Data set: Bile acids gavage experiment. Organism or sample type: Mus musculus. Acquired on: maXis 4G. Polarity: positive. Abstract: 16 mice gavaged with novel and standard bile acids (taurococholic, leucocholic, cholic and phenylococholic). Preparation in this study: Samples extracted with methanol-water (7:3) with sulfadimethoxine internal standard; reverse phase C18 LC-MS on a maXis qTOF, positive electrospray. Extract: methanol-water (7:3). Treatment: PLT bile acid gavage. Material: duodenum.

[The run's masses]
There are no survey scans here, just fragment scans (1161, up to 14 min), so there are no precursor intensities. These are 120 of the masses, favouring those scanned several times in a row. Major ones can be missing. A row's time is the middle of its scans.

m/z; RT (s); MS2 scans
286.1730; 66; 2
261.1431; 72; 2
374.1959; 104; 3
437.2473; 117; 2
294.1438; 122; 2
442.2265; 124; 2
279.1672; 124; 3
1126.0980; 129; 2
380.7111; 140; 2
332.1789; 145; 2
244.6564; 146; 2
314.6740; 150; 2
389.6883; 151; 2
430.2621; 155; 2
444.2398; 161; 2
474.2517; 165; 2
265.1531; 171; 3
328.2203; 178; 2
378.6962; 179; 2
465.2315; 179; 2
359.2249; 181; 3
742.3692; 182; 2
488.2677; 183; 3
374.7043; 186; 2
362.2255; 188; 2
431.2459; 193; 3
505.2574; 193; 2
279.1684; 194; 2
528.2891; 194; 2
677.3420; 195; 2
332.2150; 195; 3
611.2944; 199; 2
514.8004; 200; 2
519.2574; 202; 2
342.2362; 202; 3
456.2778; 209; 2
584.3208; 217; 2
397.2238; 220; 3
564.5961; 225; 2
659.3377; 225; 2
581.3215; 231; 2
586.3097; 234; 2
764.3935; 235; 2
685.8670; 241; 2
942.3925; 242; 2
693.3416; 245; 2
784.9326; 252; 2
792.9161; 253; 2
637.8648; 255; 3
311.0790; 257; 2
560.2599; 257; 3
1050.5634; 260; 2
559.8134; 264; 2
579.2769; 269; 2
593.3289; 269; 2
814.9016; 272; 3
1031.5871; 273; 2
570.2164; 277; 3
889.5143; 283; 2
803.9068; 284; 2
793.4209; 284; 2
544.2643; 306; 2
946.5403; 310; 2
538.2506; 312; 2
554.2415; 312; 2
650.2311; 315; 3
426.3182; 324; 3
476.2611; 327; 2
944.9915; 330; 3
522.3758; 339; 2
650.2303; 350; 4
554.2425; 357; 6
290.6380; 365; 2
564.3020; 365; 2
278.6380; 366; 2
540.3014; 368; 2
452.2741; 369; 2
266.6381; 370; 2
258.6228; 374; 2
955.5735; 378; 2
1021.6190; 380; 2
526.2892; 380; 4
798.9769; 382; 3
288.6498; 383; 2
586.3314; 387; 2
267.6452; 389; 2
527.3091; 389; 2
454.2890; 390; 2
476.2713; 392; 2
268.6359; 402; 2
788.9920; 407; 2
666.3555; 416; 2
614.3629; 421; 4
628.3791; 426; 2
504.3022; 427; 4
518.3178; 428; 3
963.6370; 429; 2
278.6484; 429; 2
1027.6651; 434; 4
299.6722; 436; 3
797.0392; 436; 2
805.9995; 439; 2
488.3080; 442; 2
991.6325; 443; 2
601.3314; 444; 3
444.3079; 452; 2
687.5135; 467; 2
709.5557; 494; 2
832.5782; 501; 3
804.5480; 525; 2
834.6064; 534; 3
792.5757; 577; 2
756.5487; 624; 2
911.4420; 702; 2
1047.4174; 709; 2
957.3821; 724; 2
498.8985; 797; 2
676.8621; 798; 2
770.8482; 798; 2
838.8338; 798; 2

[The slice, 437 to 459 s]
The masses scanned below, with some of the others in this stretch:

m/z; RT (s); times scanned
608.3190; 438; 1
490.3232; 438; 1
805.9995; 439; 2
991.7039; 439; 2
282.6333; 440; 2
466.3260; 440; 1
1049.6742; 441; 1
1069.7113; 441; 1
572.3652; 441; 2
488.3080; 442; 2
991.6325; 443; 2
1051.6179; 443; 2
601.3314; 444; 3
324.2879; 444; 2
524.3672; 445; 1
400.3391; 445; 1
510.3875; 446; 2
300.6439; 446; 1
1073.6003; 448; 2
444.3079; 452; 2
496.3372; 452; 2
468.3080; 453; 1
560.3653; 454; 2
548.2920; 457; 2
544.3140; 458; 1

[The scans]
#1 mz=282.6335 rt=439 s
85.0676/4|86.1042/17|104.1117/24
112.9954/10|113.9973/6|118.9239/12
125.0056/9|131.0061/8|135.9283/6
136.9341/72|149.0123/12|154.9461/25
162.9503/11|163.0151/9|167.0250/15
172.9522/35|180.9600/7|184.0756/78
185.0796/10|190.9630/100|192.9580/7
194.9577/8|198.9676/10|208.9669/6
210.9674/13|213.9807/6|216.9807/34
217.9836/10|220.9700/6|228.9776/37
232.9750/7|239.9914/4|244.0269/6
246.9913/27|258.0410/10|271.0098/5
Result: Likely inorganic or metal-containing ion. This scan alone may not settle the call.

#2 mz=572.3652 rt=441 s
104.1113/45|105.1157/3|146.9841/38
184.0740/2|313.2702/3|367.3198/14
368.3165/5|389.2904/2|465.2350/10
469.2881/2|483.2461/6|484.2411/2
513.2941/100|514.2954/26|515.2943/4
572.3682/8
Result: Probably LPC 20:1, C28H56NO7P, as [M+Na]+. This scan alone may not settle the call.
Assigned peaks: 146.9841 C4H4O4P+ | 368.3165 C22H42NO3+ | 513.2941 C25H47NaO7P+ | 572.3682 C28H56NNaO7P+ (precursor)

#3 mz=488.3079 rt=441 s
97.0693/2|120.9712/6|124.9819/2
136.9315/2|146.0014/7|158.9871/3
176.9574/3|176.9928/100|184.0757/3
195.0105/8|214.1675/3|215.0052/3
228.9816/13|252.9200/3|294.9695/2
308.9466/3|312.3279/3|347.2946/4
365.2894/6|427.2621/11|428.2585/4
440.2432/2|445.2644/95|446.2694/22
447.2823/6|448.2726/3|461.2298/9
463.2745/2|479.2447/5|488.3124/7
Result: Composition C23H48NNaO6P+; not identified further. This scan alone may not settle the call.

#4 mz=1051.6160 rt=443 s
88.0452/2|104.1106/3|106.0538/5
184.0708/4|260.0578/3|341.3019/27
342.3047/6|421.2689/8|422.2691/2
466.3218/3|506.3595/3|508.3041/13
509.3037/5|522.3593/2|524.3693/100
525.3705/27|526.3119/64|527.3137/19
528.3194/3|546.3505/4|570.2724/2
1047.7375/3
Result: Ion formula probably C48H97N2O18P2+. Much of the strong signal is not assigned to this ion.

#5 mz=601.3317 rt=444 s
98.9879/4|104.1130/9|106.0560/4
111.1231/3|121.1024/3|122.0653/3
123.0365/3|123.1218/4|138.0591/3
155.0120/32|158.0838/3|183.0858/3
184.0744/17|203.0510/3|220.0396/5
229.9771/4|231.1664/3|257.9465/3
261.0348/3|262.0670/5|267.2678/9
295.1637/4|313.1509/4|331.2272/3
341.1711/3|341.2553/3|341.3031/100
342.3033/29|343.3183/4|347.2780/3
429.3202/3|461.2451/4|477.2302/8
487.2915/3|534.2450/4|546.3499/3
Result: Ion formula probably C27H54O12P+. This scan alone may not settle the call.

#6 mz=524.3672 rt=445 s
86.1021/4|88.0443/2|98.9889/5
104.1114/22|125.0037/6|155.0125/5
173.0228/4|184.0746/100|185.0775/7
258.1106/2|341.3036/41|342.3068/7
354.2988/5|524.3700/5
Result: Composition C26H55NO7P+; not identified further. This scan alone may not settle the call.

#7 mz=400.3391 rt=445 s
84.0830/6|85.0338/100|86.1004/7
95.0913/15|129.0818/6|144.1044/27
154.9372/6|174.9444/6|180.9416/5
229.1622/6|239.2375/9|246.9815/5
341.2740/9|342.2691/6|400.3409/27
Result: Composition C23H46NO4+; not identified further. This scan alone may not settle the call. Much of the strong signal is not assigned to this ion.

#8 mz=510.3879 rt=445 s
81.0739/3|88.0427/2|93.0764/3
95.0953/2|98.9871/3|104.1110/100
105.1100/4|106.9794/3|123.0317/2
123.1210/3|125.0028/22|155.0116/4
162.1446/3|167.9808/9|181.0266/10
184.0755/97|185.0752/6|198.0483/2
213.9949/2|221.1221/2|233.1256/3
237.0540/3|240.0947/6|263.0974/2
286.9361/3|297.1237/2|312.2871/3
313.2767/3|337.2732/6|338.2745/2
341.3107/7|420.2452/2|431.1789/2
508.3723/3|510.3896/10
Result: Composition C26H57NO6P+; not identified further. This scan alone may not settle the call.

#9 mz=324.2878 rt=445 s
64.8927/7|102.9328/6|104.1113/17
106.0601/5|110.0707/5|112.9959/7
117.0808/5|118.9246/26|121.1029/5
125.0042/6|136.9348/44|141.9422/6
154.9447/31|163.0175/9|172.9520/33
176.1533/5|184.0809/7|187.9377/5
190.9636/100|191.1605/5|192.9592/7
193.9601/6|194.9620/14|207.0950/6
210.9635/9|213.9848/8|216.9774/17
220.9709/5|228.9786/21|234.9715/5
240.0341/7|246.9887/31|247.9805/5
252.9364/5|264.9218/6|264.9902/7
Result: Composition C20H38NO2+; not identified further. This scan alone may not settle the call. Much of the strong signal is not assigned to this ion.

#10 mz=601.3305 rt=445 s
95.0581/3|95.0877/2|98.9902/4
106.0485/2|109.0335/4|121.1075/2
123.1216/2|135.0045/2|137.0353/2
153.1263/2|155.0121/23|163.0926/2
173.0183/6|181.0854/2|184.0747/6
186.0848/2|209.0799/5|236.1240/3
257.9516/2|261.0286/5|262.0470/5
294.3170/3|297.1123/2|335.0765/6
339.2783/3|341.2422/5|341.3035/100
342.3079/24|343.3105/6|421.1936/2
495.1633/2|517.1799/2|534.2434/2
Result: Ion formula probably C27H54O12P+. This scan alone may not settle the call.

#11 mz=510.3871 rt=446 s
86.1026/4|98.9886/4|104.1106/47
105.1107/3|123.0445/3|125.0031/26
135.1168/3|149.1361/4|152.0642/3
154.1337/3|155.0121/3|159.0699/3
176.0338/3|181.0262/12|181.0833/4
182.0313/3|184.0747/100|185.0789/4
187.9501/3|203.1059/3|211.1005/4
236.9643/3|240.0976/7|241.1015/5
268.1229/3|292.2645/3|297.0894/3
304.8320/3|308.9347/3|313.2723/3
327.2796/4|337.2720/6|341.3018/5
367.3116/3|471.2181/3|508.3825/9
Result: Composition C26H57NO6P+; not identified further. This scan alone may not settle the call.

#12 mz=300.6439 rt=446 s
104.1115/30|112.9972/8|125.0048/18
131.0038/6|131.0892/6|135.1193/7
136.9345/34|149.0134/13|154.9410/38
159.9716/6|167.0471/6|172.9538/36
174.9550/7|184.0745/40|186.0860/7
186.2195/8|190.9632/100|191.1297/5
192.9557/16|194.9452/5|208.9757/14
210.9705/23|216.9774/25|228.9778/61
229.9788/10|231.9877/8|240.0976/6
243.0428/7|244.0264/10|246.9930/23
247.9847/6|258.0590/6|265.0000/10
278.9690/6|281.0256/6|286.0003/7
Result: Likely inorganic or metal-containing ion. This scan alone may not settle the call.

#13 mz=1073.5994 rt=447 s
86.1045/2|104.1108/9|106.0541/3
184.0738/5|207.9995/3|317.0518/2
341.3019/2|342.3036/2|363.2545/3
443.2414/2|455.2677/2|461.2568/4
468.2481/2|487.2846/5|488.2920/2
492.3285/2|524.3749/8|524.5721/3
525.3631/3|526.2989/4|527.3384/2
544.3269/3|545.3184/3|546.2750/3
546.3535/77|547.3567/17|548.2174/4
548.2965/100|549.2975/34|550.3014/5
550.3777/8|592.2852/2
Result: Composition C48H96N2NaO18P2+; not identified further. Another ion of the same compound would help confirm this. Much of the strong signal is not assigned to this ion.

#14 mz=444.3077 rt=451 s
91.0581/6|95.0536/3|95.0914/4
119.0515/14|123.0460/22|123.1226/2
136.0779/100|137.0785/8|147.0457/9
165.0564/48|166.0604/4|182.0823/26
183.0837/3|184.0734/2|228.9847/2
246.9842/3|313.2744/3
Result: Composition C27H42NO4+; not identified further. This scan alone may not settle the call. Much of the strong signal is not assigned to this ion.

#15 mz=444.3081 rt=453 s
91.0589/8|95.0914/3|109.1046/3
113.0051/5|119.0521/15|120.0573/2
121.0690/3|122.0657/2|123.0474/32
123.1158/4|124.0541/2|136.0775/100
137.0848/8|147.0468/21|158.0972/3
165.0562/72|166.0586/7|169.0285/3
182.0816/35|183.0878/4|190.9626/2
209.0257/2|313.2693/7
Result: Composition C27H42NO4+; not identified further. This scan alone may not settle the call. Much of the strong signal is not assigned to this ion.

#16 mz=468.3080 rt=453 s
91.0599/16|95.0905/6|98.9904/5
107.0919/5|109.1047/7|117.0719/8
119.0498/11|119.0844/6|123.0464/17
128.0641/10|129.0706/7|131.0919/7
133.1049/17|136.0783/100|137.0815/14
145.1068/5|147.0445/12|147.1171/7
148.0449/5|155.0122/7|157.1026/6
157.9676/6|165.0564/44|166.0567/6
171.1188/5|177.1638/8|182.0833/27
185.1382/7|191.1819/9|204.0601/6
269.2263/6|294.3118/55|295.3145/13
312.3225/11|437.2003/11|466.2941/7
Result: Composition C29H42NO4+; not identified further. This scan alone may not settle the call. Much of the strong signal is not assigned to this ion.

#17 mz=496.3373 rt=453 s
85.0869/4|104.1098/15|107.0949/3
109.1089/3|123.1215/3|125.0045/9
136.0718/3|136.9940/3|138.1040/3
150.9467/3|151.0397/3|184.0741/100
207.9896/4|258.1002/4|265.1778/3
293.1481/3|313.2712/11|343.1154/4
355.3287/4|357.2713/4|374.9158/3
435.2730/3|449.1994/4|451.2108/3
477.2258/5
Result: Composition C24H51NO7P+; not identified further. This scan alone may not settle the call.
Assigned peaks: 184.0741 C5H15NO4P+

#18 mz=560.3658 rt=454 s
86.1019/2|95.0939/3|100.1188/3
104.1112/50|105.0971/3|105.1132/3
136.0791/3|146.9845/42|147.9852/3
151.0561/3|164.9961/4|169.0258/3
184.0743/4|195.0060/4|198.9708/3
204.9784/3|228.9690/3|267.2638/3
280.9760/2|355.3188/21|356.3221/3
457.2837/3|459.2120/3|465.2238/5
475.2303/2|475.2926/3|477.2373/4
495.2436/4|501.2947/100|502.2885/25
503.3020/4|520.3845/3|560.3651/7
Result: A weak lead: LPC 19:0, C27H56NO7P, [M+Na]+.
Assigned peaks: 146.9845 C4H4O4P+ | 501.2947 C24H47NaO7P+ | 560.3651 C27H56NNaO7P+ (precursor)

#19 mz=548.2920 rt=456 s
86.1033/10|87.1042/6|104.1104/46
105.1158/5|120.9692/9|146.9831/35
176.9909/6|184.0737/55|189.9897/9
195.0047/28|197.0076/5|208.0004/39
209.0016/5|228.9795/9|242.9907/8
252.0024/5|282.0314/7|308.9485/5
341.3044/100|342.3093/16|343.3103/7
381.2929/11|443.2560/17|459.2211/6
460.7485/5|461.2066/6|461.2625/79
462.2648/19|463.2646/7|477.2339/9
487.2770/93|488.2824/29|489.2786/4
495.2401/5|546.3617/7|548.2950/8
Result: A weak lead: LPS 18:0, C24H48NO9P, [M+Na]+.

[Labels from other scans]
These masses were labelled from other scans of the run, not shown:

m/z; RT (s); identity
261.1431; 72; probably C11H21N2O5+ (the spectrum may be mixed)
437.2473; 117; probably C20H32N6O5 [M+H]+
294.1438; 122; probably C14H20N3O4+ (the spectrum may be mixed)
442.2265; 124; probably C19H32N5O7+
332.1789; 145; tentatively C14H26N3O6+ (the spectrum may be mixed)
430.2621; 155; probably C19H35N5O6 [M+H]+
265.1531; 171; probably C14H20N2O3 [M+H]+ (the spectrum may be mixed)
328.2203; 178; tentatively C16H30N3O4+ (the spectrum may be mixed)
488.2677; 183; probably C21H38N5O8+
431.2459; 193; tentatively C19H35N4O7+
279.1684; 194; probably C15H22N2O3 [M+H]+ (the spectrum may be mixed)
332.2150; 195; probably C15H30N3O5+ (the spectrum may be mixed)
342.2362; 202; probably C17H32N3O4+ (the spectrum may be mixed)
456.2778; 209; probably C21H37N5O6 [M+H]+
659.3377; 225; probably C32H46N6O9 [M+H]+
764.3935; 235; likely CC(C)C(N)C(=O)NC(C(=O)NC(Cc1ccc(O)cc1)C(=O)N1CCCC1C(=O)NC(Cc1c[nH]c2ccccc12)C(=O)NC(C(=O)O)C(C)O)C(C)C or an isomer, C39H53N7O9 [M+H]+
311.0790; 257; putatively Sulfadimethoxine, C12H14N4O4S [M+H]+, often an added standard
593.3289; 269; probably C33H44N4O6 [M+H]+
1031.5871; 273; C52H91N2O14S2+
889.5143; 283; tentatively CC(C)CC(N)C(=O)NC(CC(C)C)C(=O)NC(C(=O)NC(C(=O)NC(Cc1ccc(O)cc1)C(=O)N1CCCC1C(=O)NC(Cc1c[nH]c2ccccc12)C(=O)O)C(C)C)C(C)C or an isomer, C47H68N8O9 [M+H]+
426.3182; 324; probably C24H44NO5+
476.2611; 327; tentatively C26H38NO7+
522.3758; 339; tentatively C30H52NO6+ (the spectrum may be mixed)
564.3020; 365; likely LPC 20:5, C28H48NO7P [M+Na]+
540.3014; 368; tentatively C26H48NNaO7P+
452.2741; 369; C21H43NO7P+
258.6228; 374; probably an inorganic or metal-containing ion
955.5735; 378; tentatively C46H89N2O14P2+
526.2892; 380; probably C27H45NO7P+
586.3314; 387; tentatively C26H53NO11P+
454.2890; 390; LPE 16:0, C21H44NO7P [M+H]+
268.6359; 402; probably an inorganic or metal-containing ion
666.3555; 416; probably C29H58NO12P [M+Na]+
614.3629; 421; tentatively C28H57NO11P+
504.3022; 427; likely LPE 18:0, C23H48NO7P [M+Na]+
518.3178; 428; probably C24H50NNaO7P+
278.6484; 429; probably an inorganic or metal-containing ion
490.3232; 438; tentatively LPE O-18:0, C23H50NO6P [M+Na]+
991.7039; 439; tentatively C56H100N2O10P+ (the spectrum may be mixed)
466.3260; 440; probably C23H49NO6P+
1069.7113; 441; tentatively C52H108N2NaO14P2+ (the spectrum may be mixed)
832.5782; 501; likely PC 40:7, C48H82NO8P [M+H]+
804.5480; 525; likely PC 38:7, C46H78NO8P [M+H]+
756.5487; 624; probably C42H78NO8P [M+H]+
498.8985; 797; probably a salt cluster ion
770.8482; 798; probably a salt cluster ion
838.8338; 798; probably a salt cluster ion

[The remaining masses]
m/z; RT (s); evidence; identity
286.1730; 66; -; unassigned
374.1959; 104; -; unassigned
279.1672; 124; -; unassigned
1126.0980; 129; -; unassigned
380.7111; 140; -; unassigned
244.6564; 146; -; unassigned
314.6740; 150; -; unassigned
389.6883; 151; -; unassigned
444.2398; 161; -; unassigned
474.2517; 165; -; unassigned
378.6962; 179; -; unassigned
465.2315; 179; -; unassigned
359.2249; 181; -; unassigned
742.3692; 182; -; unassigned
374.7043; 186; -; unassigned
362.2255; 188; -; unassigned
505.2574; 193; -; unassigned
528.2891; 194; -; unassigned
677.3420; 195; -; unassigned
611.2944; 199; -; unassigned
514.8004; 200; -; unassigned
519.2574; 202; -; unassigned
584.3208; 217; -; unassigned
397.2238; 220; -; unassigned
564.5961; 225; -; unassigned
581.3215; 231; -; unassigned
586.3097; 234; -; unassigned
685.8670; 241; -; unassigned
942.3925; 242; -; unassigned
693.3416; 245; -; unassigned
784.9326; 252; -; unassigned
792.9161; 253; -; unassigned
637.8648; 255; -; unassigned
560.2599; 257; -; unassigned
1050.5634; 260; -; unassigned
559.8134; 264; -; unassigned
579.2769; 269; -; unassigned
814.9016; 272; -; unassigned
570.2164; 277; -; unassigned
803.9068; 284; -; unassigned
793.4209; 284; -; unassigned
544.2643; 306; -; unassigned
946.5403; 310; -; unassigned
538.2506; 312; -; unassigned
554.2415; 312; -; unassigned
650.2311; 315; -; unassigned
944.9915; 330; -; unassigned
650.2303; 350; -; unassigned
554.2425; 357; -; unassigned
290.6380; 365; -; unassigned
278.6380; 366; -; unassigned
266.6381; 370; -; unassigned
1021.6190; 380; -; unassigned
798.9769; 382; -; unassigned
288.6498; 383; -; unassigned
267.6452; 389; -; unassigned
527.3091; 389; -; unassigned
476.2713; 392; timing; probably [M+Na]+ of the molecule that gives 454.2890 (LPE 16:0)
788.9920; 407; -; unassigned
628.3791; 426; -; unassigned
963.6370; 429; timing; probably [2M+H]+ of the molecule that gives 504.3022 (likely LPE 18:0)
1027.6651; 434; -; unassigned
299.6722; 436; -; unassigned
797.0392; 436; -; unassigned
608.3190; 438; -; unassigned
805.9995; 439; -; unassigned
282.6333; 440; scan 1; probably an inorganic or metal-containing ion
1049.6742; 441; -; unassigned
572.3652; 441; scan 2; likely LPC 20:1, C28H56NO7P [M+Na]+
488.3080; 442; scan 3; probably C23H48NNaO6P+
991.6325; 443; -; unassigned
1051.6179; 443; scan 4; tentatively C48H97N2O18P2+ (the spectrum may be mixed)
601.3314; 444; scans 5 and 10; tentatively C27H54O12P+
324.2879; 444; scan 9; probably C20H38NO2+ (the spectrum may be mixed)
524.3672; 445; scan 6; probably C26H55NO7P+
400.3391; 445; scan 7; probably C23H46NO4+ (the spectrum may be mixed)
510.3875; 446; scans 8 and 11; probably C26H57NO6P+
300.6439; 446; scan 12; probably an inorganic or metal-containing ion
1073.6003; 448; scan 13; probably C48H96N2NaO18P2+ (the spectrum may be mixed)
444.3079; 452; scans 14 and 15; probably C27H42NO4+ (the spectrum may be mixed)
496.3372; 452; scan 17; probably C24H51NO7P+
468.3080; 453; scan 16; probably C29H42NO4+ (the spectrum may be mixed)
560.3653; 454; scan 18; tentatively LPC 19:0, C27H56NO7P [M+Na]+
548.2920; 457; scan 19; tentatively LPS 18:0, C24H48NO9P [M+Na]+
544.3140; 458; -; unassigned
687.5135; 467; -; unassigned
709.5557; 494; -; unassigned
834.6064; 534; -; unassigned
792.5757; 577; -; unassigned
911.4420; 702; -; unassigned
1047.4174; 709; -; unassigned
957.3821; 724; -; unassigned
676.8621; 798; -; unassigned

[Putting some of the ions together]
- At 390 s, 2 masses probably come from one molecule, LPE 16:0 (C21H44NO7P): 454.2890 [M+H]+ and 476.2713 [M+Na]+.
- At 427 s, 2 masses probably come from one molecule, likely LPE 18:0 (C23H48NO7P): 504.3022 [M+Na]+ and 963.6370 [2M+H]+.